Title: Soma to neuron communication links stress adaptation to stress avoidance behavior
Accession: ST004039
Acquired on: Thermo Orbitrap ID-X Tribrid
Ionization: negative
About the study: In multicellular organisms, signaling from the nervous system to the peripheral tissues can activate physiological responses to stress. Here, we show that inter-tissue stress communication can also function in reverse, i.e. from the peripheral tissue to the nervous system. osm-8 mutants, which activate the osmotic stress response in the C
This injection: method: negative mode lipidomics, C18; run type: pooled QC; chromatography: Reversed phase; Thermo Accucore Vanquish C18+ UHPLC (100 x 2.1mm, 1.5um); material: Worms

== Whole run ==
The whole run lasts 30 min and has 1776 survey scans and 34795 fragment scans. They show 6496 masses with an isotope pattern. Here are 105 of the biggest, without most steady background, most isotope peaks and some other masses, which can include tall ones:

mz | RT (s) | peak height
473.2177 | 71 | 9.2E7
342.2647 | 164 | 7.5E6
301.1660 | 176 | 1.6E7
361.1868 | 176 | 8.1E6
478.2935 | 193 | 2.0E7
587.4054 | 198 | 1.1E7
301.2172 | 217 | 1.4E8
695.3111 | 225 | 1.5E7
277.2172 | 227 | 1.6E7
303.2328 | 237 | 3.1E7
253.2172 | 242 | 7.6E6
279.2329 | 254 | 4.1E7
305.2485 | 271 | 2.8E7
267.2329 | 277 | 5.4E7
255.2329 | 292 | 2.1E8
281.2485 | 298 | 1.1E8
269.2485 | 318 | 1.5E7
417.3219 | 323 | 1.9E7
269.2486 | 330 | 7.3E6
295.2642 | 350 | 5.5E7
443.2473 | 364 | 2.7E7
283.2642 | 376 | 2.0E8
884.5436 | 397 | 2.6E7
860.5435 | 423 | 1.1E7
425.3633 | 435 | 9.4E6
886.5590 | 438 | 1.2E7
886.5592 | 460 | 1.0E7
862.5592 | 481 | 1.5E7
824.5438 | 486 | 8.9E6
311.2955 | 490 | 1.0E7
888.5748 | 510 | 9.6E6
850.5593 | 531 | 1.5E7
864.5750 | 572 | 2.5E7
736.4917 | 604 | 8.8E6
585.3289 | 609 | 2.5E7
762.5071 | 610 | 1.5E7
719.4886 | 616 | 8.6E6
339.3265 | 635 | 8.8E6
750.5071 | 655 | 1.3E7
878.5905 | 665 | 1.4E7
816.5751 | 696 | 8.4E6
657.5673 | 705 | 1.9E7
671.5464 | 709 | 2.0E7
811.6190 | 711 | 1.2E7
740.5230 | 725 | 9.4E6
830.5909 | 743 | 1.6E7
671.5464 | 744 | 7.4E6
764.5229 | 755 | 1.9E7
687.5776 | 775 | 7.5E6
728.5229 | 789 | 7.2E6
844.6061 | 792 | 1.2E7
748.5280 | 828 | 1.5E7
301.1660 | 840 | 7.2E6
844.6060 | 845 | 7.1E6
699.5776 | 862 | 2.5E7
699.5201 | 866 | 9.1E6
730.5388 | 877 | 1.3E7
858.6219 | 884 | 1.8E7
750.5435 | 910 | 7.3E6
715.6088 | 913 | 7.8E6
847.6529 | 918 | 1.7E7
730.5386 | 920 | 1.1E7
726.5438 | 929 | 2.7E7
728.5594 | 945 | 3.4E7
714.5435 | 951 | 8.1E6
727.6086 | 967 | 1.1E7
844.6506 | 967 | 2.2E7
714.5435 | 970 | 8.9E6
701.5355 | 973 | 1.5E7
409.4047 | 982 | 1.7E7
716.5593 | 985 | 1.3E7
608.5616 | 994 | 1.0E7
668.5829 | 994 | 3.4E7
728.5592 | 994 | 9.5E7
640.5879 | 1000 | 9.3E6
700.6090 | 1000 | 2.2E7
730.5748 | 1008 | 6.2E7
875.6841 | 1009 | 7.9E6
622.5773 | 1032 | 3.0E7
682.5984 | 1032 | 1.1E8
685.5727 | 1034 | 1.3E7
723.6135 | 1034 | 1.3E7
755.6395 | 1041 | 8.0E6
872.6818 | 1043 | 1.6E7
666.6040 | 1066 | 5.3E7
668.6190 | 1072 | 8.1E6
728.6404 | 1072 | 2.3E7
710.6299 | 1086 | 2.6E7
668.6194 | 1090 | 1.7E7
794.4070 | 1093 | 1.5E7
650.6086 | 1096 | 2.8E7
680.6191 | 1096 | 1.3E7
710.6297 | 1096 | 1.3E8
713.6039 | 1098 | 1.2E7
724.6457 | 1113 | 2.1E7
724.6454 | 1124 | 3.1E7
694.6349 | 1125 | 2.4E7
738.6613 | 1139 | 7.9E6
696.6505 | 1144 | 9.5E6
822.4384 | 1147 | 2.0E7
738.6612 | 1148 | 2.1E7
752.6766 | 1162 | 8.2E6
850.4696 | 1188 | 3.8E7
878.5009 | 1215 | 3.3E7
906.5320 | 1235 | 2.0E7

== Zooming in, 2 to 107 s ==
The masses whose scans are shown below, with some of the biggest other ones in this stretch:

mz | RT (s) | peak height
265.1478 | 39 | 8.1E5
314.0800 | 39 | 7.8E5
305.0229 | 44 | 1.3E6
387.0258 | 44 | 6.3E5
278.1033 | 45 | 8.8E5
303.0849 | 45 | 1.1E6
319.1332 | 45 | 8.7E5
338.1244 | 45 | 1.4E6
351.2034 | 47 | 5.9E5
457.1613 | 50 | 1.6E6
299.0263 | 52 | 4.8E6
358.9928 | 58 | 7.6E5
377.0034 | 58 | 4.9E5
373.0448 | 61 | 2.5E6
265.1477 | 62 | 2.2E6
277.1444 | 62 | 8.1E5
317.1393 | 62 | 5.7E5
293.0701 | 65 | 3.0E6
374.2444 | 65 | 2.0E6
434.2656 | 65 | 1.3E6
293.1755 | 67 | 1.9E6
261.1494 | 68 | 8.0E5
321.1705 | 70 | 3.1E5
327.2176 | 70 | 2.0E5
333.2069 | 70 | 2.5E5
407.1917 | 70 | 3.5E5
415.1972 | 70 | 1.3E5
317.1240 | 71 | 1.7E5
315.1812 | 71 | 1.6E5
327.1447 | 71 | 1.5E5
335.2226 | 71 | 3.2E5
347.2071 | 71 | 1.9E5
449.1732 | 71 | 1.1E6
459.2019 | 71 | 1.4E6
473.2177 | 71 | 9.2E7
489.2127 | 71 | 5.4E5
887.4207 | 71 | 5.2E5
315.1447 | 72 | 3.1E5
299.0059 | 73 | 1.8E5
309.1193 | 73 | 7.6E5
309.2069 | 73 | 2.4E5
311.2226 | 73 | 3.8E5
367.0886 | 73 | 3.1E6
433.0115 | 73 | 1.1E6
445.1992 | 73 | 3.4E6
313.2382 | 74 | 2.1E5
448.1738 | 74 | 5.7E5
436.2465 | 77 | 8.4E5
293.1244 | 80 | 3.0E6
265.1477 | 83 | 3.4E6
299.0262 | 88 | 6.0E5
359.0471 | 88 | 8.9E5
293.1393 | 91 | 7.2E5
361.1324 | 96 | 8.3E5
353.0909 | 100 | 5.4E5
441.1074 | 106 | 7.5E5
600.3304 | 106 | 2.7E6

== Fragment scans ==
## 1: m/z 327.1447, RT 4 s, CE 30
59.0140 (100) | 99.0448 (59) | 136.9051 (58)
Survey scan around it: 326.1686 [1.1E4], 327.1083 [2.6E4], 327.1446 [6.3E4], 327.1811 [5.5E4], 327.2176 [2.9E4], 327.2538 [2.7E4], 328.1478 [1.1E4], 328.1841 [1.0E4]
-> The ion is C16H23O7-.
Peak formulas, by exact mass: 59.0140 = C2H3O2- | 99.0448 = C5H7O2-

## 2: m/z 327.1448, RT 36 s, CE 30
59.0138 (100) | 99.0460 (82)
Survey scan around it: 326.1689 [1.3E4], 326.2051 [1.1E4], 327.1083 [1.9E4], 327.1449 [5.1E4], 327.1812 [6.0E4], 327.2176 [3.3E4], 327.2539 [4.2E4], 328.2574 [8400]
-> Best ion formula, uncertain: C16H23O7-. This scan alone may not settle the call. The spectrum may be mixed.
Peak formulas, by exact mass: 59.0138 = C2H3O2- | 99.0460 = C5H7O2-

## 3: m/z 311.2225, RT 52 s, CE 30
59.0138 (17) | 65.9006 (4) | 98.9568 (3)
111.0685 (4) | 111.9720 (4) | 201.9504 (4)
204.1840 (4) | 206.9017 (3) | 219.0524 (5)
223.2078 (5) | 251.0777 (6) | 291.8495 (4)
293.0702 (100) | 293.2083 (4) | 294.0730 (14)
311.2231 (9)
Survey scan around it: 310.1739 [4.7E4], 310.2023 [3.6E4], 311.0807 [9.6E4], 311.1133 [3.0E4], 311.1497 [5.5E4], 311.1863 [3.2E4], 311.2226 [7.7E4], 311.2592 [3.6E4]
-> Best ion formula, uncertain: C18H31O4-. Another ion of the same compound would help confirm this. Much of the strong signal is not assigned to this ion. The spectrum may be mixed.

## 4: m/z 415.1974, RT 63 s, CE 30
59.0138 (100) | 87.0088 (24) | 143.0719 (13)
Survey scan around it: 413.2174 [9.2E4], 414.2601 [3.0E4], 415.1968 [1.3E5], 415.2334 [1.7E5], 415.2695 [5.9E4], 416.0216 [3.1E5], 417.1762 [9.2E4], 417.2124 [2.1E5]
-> Best ion formula, uncertain: C20H31O9-. The spectrum may be mixed.
Peak formulas, by exact mass: 59.0138 = C2H3O2- | 87.0088 = C3H3O3- | 143.0719 = C7H11O3-

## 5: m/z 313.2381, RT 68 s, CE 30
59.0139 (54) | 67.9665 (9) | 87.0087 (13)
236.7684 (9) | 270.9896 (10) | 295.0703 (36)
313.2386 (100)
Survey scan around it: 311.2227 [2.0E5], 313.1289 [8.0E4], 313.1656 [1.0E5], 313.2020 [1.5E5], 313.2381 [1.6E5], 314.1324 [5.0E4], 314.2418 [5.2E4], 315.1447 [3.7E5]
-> The ion is C18H33O4-.
Peak formulas, by exact mass: 59.0139 = C2H3O2- | 87.0087 = C3H3O3- | 313.2386 = C18H33O4- (precursor)

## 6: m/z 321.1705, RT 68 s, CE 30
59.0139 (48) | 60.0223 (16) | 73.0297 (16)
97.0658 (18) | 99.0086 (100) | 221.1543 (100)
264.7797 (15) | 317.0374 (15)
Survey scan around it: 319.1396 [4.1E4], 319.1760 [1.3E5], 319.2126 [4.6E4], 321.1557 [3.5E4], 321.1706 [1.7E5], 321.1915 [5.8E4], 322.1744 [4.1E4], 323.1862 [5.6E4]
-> The ion is C18H25O5-.
Peak formulas, by exact mass: 59.0139 = C2H3O2- | 73.0297 = C3H5O2- | 97.0658 = C6H9O- | 99.0086 = C4H3O3- | 221.1543 = C14H21O2-

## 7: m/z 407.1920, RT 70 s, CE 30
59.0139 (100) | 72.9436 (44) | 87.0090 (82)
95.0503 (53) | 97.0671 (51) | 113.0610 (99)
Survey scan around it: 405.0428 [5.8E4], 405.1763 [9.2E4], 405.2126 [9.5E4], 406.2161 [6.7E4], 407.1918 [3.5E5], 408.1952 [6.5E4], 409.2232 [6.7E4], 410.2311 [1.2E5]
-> Best ion formula, uncertain: C18H31O10-.
Peak formulas, by exact mass: 59.0139 = C2H3O2- | 87.0090 = C3H3O3- | 95.0503 = C6H7O- | 113.0610 = C6H9O2-

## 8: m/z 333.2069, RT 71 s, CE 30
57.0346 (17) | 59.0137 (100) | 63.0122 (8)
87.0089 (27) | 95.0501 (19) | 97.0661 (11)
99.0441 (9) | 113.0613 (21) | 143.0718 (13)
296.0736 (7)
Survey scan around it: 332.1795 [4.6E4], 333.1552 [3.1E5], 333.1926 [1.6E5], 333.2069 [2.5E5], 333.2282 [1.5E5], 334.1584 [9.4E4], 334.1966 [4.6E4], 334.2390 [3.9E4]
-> The ion is C20H29O4-.
Peak formulas, by exact mass: 57.0346 = C3H5O- | 59.0137 = C2H3O2- | 87.0089 = C3H3O3- | 95.0501 = C6H7O- | 97.0661 = C6H9O- | 113.0613 = C6H9O2- | 143.0718 = C7H11O3-

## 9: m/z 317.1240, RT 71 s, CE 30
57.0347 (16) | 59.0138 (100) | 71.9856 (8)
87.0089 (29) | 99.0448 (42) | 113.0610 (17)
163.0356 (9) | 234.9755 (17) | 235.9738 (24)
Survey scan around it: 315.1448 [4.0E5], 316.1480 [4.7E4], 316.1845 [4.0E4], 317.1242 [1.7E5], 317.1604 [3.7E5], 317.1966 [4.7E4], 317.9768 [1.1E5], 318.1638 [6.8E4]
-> Best ion formula, uncertain: C14H21O8-. Another ion of the same compound would help confirm this. The spectrum may be mixed.
Peak formulas, by exact mass: 57.0347 = C3H5O- | 59.0138 = C2H3O2- | 87.0089 = C3H3O3- | 99.0448 = C5H7O2- | 113.0610 = C6H9O2-

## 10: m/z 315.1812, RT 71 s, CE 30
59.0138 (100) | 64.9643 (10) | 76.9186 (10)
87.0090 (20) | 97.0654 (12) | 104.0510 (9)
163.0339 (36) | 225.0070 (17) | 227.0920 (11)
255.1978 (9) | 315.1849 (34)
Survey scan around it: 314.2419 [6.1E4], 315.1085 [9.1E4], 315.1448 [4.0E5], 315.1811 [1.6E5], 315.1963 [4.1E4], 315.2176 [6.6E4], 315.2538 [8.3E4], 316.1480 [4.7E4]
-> The ion is C16H27O6-. This scan alone may not settle the call. The spectrum may be mixed.
Peak formulas, by exact mass: 59.0138 = C2H3O2- | 87.0090 = C3H3O3- | 97.0654 = C6H9O- | 227.0920 = C11H15O5- | 315.1849 = C16H27O6- (precursor)

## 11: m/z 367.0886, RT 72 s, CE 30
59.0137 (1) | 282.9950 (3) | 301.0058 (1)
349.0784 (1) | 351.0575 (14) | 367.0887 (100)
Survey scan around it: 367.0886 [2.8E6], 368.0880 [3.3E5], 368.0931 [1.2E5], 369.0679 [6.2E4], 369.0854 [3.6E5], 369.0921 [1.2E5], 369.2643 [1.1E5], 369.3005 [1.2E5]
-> Likely metal adduct ion.

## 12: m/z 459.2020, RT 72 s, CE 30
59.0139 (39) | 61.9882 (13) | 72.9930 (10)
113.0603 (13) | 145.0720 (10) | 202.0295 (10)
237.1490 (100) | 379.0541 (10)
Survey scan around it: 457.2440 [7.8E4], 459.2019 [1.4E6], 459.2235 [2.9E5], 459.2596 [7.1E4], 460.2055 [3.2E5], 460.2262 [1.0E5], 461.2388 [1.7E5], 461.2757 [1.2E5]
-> Best ion formula, uncertain: C25H31O8-. This scan alone may not settle the call.
Peak formulas, by exact mass: 59.0139 = C2H3O2- | 72.9930 = C2HO3- | 113.0603 = C6H9O2- | 237.1490 = C14H21O3-

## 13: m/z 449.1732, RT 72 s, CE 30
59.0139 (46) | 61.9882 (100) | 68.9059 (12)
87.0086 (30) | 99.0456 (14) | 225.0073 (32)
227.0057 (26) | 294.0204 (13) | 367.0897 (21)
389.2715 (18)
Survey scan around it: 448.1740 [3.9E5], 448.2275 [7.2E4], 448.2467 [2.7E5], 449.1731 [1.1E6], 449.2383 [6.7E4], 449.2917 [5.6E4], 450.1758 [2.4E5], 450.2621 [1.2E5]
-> Best ion formula, uncertain: C24H30ClO6-. Another ion of the same compound would help confirm this. Much of the strong signal is not assigned to this ion.

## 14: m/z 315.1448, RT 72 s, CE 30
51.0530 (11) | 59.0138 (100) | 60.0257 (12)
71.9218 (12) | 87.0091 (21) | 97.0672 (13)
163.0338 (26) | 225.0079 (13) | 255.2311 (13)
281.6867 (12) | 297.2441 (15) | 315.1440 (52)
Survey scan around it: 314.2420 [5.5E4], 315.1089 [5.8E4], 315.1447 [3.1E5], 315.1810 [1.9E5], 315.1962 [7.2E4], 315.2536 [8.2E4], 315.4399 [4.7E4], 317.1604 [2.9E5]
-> Best ion formula, uncertain: C15H23O7-. This scan alone may not settle the call. The spectrum may be mixed.

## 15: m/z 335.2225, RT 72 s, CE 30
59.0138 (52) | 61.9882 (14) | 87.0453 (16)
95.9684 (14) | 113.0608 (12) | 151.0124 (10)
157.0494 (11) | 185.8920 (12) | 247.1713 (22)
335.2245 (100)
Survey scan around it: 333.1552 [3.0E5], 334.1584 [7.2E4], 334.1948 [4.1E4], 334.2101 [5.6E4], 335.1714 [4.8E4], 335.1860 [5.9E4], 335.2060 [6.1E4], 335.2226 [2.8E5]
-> The ion is C20H31O4-.
Peak formulas, by exact mass: 59.0138 = C2H3O2- | 87.0453 = C4H7O2- | 113.0608 = C6H9O2- | 247.1713 = C16H23O2- | 335.2245 = C20H31O4- (precursor)

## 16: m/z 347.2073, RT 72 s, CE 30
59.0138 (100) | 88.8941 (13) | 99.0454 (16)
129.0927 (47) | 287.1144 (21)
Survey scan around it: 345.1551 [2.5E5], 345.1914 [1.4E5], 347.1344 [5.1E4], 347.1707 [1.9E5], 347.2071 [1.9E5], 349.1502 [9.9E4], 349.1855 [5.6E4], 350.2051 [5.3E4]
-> The ion is C17H31O7-.
Peak formulas, by exact mass: 59.0138 = C2H3O2- | 99.0454 = C5H7O2- | 129.0927 = C7H13O2-

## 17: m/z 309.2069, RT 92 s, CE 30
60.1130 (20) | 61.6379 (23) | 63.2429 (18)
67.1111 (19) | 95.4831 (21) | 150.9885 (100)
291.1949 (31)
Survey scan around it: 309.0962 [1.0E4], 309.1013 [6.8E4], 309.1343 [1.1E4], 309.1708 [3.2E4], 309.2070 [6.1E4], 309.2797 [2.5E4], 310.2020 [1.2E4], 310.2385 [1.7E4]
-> Best ion formula, uncertain: C18H29O4-. This scan alone may not settle the call. Much of the strong signal is not assigned to this ion. The spectrum may be mixed.

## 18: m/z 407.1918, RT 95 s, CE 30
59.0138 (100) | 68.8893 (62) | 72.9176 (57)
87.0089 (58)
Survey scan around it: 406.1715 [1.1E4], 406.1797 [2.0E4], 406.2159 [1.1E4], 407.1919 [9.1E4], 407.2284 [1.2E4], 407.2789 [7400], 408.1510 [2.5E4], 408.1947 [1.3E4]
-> The ion is C18H31O10-.
Peak formulas, by exact mass: 59.0138 = C2H3O2- | 87.0089 = C3H3O3-

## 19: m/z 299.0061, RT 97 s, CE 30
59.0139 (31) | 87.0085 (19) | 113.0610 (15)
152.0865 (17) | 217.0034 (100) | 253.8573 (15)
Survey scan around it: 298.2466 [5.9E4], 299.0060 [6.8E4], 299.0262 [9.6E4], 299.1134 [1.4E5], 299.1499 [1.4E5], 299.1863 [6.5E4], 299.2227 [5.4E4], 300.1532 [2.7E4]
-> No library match. Formula: undetermined. The spectrum may be mixed.

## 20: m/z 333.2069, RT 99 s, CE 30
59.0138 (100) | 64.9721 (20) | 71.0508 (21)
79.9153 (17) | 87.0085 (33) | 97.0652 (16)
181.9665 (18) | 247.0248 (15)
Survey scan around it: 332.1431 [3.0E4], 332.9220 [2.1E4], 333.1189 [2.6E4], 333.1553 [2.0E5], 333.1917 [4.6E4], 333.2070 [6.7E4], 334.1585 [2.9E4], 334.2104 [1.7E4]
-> The ion is C20H29O4-.
Peak formulas, by exact mass: 59.0138 = C2H3O2- | 71.0508 = C4H7O- | 87.0085 = C3H3O3- | 97.0652 = C6H9O-
Chance of each structure for C20H30O4 [M-H]-: 11-epi-sinulariolide, C=C1C(=O)OC2(C)CCC1CC1OC1(C)CCC=C(C)CCC2O: 0.12 | C=CC1(C)CCC(C(C)=O)C(OC(=O)C=CC(C)(C)O)C1C(=C)C: 0.03 | none of these: 0.85

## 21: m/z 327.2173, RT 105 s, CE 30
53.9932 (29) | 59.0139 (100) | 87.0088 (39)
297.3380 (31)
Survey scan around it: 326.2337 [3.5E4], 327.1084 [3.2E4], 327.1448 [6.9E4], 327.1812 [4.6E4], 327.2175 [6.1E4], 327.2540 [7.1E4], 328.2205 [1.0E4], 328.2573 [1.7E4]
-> The ion is C18H31O5-.
Peak formulas, by exact mass: 59.0139 = C2H3O2- | 87.0088 = C3H3O3-

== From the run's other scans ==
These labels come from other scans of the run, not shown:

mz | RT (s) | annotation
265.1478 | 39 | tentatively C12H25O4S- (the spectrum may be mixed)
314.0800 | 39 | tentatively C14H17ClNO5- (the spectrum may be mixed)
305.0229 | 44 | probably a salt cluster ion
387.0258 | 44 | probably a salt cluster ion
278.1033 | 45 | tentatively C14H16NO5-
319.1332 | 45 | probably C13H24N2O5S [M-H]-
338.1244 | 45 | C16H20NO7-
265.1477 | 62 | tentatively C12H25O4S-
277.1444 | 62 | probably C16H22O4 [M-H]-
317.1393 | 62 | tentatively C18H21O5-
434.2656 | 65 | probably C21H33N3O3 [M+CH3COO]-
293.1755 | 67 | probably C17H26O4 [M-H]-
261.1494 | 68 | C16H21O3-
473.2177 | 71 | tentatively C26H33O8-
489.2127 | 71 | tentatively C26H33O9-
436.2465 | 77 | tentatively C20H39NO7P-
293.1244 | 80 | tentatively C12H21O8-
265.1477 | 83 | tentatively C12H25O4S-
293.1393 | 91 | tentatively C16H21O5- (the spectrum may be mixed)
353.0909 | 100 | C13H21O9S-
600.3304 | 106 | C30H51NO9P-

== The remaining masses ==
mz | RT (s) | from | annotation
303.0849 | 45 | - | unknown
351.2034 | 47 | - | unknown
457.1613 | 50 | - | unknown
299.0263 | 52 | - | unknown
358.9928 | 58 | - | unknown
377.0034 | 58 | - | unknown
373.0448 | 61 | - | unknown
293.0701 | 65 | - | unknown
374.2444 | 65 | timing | probably [M-H]- of the molecule that gives 434.2656 (C21H33N3O3)
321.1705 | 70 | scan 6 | C18H25O5-
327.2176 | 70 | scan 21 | C18H31O5-
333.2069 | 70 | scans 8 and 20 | C20H29O4-
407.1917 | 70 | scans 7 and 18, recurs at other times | tentatively C18H31O10- (perhaps background, or a peak's tail)
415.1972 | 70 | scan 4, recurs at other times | tentatively C20H31O9- (the spectrum may be mixed) (perhaps background, or a peak's tail)
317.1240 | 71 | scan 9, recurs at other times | tentatively C14H21O8- (the spectrum may be mixed) (perhaps background, or a peak's tail)
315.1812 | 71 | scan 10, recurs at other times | probably C16H27O6- (the spectrum may be mixed) (perhaps background, or a peak's tail)
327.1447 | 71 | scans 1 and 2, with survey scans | probably an isotope peak of 325.1477, and not the ion that its scan alone suggests
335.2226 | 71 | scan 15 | C20H31O4-
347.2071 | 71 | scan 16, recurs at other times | C17H31O7- (perhaps background, or a peak's tail)
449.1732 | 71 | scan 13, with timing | probably [M+Cl]- of the molecule that gives 473.2177 (tentatively C24H30O6)
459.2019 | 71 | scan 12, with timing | probably [M+HCOO]- of the molecule that gives 473.2177 (tentatively C24H30O6)
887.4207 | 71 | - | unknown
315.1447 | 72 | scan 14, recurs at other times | tentatively C15H23O7- (the spectrum may be mixed) (perhaps background, or a peak's tail)
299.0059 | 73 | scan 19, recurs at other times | unknown (perhaps background, or a peak's tail)
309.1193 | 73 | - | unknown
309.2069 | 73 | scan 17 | tentatively C18H29O4- (the spectrum may be mixed)
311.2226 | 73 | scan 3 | tentatively C18H31O4- (the spectrum may be mixed)
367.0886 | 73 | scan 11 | probably a metal adduct ion
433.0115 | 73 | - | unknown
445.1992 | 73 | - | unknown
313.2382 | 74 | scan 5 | C18H33O4-
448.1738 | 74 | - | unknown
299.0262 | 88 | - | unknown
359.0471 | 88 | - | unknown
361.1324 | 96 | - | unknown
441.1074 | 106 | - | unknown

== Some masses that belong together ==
- At 65 s, 2 masses probably come from one molecule, C21H33N3O3: 434.2656 [M+CH3COO]- and 374.2444 [M-H]-.
- At 71 s, 3 masses probably come from one molecule, C24H30O6: 473.2177 [M+CH3COO]-, 459.2019 [M+HCOO]- and 449.1732 [M+Cl]-.